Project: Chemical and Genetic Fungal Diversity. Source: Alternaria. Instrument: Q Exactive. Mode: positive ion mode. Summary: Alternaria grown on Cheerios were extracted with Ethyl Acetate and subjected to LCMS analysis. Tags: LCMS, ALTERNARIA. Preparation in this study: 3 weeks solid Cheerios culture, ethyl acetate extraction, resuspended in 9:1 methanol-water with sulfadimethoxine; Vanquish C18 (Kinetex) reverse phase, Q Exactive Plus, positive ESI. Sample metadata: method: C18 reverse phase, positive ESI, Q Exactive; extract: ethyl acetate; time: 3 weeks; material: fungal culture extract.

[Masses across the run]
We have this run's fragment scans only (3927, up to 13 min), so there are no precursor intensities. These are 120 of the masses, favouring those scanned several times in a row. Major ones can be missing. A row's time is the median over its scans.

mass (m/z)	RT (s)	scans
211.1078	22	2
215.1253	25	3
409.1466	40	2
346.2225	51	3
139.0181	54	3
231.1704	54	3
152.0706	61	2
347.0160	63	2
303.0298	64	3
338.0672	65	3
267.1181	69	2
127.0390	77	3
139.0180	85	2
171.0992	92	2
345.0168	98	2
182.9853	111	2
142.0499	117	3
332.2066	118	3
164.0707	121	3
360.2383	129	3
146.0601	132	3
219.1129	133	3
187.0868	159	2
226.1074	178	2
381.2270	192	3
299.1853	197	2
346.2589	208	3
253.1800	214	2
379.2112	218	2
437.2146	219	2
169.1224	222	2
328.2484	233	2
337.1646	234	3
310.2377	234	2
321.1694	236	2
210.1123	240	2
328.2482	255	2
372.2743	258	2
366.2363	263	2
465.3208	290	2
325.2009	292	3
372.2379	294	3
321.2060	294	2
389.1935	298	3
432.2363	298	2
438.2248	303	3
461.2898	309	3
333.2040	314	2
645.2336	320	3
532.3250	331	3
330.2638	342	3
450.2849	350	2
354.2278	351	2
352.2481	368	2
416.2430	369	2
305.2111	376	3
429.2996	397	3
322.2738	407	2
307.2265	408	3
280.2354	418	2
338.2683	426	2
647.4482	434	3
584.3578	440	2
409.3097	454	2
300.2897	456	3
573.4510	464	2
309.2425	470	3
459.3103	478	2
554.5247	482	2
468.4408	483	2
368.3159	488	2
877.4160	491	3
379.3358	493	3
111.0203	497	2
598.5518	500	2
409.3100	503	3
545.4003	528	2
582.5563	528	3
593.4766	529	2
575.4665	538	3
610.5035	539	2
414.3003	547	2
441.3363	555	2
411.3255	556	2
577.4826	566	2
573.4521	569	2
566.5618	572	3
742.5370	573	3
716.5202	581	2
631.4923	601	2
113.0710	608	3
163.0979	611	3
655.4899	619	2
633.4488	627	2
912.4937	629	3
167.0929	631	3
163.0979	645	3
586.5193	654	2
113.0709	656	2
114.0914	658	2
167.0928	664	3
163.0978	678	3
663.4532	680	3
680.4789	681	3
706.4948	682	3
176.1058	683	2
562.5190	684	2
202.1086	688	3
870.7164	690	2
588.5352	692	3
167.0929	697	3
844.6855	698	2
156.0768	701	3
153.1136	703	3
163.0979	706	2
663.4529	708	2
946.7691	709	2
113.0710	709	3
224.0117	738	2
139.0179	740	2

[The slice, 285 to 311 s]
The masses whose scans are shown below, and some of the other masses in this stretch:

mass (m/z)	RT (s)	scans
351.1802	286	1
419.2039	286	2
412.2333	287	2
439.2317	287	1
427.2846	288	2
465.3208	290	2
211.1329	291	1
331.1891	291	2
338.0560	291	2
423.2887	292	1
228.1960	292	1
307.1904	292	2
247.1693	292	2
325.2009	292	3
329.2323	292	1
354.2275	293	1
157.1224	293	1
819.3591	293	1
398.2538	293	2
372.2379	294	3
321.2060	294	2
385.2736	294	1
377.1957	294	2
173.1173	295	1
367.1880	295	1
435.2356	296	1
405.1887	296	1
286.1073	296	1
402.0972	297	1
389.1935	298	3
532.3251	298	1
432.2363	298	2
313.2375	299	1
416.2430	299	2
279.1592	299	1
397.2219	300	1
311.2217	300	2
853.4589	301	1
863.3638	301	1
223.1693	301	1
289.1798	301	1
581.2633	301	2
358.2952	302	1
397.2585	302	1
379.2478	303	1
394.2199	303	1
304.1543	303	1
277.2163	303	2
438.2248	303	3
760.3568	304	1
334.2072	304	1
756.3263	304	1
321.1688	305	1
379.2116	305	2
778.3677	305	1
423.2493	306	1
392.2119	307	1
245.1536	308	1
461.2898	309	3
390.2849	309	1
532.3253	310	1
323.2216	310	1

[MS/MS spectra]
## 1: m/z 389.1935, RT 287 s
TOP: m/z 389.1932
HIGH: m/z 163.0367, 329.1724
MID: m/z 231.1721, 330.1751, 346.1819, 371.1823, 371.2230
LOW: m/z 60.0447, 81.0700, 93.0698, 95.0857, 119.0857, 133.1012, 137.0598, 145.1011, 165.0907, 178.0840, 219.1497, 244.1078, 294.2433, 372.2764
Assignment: Composition C20H30NaO6+; not identified further. Confidence 0.97.

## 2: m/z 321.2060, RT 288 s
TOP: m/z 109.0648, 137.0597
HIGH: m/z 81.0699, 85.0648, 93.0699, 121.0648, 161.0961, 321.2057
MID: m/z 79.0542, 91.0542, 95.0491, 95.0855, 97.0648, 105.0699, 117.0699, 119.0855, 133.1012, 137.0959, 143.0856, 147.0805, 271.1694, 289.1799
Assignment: Composition C19H29O4+; not identified further. Confidence 0.98.

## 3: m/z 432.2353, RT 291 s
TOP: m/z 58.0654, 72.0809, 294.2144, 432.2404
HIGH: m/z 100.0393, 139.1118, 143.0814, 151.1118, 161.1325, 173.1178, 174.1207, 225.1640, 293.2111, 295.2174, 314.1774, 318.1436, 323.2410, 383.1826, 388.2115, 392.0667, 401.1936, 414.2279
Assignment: Neutral losses: CH5N to 401.1936. Fragments with one fitting formula: 173.1178 C9H17O3+, 161.1325 C12H17+, 139.1118 C9H15O+, 72.0809 C4H10N+, 58.0654 C3H8N+. Tentative formulas, best first: C20H30N7O4+ 0.16. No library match.

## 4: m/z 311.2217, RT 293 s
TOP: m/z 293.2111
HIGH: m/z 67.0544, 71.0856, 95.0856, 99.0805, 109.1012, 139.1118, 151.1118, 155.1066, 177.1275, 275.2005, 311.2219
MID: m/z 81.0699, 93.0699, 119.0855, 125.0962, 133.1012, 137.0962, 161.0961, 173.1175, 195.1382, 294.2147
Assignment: Level 3: related to FA 18:2;O, with +O -H2 (+13.9793 Da). So [M+H]+ of C18H30O4. The formula is firmer than the structure.

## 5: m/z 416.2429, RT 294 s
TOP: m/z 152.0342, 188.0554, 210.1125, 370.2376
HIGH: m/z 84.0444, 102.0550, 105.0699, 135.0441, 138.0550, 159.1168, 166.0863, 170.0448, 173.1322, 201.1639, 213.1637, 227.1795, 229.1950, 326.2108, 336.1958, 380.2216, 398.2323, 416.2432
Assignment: Likely formula C24H33NO5 ([M+H]+, ion C24H34NO5+). Confidence 0.99.

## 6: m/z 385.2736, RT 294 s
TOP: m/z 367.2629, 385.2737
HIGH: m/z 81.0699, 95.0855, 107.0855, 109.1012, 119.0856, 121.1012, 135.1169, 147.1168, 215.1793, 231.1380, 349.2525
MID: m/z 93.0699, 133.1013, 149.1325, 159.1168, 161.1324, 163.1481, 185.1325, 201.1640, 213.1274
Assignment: Composition C25H37O3+; not identified further. Confidence 1.00.

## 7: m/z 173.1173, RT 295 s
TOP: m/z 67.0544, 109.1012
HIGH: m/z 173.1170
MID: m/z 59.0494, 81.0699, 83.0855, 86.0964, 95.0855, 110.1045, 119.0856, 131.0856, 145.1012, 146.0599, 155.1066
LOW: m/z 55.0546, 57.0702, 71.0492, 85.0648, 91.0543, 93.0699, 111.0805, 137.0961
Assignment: Composition C9H17O3+; not identified further. Confidence 1.00.

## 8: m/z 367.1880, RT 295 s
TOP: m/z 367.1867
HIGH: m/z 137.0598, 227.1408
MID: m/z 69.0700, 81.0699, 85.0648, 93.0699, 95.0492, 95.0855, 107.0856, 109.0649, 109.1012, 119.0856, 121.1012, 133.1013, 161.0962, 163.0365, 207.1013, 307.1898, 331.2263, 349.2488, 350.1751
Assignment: Likely formula C21H28O4 ([M+Na]+, ion C21H28NaO4+). Confidence 0.98.

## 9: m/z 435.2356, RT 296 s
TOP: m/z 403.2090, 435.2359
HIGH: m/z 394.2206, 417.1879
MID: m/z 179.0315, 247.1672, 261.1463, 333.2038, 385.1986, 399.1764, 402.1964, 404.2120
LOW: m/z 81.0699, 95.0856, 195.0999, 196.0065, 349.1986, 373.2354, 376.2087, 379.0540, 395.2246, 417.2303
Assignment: Likely formula C22H36O7 ([M+Na]+, ion C22H36NaO7+). Confidence 0.95.

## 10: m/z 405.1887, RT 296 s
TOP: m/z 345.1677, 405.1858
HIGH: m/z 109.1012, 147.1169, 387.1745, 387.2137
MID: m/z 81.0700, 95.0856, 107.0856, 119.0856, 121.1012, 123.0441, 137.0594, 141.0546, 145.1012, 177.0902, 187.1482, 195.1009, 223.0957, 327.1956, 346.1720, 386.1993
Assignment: Likely formula C20H30O7 ([M+Na]+, ion C20H30NaO7+). Confidence 0.91.
Structure candidates for C20H30O7 [M+Na]+, most likely first:
CC(=O)OCC1(C)C(OC(C)=O)CCC2(C)C(CCC(=O)O)C(=O)CCC12: 0.05
COC1C=C(C)CC(O)C2(O)C(CC2(C)COC(C)=O)C(COC(C)=O)=C1: 0.04
CC(=O)OCC12CCC(C)=CC1OC1C(O)C(OC(C)=O)C2(C)C1(C)CO: 0.04
none of these: 0.87

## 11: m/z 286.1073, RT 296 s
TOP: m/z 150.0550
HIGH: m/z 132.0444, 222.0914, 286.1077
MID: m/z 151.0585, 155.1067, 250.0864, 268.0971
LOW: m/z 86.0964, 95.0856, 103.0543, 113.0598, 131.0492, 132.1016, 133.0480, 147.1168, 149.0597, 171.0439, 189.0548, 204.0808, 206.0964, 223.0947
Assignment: Likely formula C16H15NO4 ([M+H]+, ion C16H16NO4+). Confidence 1.00. Likely class: Benzene and substituted derivatives.
Structure candidates for C16H15NO4 [M+H]+, most likely first:
O=C(O)c1ccccc1NCC(C(=O)O)c1ccccc1 (in silico): 0.19
none of these: 0.81

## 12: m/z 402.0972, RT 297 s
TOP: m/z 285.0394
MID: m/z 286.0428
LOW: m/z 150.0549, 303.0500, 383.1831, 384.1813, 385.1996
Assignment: Tentative formulas, best first: C15H20N3O8S+ 0.21. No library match.

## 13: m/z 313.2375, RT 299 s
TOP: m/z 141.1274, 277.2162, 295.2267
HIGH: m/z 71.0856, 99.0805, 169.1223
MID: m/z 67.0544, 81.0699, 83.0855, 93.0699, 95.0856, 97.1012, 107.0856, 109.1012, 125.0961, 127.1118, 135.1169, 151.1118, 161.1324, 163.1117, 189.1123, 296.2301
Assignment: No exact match. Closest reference: FA 18:2;O ([M+H]+ 297.2424), shifted by +15.9949 (+O). So [M+H]+ of C18H32O4. Treat the relationship as a lead only.

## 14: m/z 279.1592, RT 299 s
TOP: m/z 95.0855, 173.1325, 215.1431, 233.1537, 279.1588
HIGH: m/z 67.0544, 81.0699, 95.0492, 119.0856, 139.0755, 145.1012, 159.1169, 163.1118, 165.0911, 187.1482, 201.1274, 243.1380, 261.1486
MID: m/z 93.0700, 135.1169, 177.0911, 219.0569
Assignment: Composition C16H23O4+; not identified further. Confidence 1.00.

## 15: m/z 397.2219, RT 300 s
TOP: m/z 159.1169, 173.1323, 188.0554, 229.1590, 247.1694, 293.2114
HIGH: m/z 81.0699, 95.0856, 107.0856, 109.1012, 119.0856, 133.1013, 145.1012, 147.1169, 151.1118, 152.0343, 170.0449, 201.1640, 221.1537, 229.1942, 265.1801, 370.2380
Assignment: Composition C21H33O7+; not identified further. Another ion of the same compound would help confirm this. Confidence 0.91.

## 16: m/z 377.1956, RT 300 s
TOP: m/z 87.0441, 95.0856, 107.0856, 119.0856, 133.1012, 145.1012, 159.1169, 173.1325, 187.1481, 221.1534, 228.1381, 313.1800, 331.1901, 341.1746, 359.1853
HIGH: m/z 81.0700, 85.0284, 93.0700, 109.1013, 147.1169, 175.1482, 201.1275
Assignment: Likely formula C21H28O6 ([M+H]+, ion C21H29O6+). Confidence 0.75.

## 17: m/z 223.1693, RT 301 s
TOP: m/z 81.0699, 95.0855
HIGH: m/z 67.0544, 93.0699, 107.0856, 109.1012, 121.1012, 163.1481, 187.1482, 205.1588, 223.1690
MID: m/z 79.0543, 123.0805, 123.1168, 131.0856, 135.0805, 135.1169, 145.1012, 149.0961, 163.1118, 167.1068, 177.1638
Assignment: Composition C14H23O2+; not identified further. Confidence 1.00.

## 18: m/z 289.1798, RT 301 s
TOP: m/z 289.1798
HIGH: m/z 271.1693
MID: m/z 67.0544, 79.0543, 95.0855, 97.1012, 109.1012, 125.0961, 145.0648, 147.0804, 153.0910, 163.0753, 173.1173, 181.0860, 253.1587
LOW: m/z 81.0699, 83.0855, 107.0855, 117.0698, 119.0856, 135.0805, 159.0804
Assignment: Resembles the [M+H-2H2O]+ spectrum of FA 18:2;O3 (m/z 293.2111); the precursor differs by -H4. That gives C18H25O3+. The scaffold is a hypothesis.

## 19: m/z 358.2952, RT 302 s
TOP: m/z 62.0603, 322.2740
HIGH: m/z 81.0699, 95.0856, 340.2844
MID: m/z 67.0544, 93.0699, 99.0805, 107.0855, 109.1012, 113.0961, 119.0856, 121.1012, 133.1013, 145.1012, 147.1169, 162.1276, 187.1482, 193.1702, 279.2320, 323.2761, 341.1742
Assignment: Composition C20H40NO4+; not identified further. Confidence 0.99.

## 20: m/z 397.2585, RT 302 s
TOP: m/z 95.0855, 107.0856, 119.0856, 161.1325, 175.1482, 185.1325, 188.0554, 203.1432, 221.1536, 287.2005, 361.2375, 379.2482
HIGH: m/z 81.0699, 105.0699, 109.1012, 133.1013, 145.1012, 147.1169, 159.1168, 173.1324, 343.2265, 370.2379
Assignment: Composition C22H37O6+; not identified further. Confidence 0.95.

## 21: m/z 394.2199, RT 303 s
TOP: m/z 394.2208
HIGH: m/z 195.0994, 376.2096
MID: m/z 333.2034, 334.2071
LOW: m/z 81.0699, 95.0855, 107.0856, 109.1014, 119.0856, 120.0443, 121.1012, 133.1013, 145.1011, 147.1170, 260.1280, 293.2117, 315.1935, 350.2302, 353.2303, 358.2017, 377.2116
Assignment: Likely formula C19H33NO6 ([M+Na]+, ion C19H33NNaO6+). Confidence 0.92.

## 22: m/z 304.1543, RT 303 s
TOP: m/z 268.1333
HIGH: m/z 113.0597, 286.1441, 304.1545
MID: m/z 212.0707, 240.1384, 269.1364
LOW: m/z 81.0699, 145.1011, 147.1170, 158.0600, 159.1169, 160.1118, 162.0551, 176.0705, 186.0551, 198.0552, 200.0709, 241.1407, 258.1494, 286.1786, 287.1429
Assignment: Composition C17H22NO4+; not identified further. Confidence 1.00.

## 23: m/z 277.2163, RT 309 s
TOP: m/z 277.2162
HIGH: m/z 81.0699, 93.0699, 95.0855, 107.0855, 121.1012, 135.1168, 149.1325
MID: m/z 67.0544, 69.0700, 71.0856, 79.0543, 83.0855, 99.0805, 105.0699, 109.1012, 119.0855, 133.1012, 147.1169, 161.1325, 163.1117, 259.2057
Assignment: Composition C18H29O2+; not identified further. Confidence 1.00.

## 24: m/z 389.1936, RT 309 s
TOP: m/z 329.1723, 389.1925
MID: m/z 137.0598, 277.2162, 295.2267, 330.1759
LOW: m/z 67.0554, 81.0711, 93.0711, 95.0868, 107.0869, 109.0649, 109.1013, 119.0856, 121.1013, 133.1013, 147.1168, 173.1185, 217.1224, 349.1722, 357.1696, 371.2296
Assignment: Likely formula C20H30O6 ([M+Na]+, ion C20H30NaO6+). Confidence 0.92.

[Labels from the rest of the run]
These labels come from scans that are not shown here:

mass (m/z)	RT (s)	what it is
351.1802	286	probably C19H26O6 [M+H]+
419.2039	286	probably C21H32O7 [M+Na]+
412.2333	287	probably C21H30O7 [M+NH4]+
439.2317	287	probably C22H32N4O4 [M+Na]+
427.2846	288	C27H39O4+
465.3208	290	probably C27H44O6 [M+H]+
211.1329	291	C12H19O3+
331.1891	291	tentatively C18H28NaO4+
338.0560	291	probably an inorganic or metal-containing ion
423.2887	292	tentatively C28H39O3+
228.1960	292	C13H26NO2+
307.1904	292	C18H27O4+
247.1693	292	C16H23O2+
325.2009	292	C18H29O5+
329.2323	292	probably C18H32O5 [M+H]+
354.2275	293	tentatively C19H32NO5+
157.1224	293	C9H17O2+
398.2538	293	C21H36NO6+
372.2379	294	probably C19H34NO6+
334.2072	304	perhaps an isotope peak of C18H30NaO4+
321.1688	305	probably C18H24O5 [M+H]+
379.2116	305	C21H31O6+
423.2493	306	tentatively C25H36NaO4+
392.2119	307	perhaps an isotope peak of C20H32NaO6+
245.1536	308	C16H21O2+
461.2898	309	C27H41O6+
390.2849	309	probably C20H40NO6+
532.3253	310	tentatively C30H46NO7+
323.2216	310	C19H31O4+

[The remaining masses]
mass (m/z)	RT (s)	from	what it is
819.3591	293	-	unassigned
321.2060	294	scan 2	C19H29O4+
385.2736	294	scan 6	C25H37O3+
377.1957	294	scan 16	probably C21H28O6 [M+H]+
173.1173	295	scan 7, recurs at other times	C9H17O3+ (perhaps background, or a peak's tail)
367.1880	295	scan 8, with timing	probably C21H28O4 [M+Na]+, though it may just be [M+K]+ of the molecule that gives 329.2323 (C18H32O5)
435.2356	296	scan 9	probably C22H36O7 [M+Na]+
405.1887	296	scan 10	probably C20H30O7 [M+Na]+
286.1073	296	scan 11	probably C16H15NO4 [M+H]+
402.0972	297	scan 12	unassigned
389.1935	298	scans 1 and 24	probably C20H30O6 [M+Na]+
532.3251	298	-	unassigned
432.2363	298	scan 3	unassigned
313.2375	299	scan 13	probably C18H32O4 [M+H]+
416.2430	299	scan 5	probably C24H33NO5 [M+H]+
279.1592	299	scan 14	C16H23O4+
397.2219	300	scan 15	probably C21H33O7+
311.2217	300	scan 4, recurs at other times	probably C18H30O4 [M+H]+ (perhaps background, or a peak's tail)
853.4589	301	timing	probably [2M+Na]+ of the molecule that gives 416.2430 (C24H33NO5)
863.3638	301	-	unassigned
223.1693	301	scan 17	C14H23O2+
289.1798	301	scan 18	C18H25O3+
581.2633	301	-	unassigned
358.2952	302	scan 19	C20H40NO4+
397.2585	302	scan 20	C22H37O6+
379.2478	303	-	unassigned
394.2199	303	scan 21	probably C19H33NO6 [M+Na]+
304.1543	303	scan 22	C17H22NO4+
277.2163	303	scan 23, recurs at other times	C18H29O2+ (perhaps background, or a peak's tail)
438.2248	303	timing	probably [M+Na]+ of the molecule that gives 416.2430 (C24H33NO5)
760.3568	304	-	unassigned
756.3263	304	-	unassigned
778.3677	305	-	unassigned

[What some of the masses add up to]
- At 299 s, 3 masses probably come from one molecule, C24H33NO5: 416.2430 [M+H]+, 438.2248 [M+Na]+ and 853.4589 [2M+Na]+.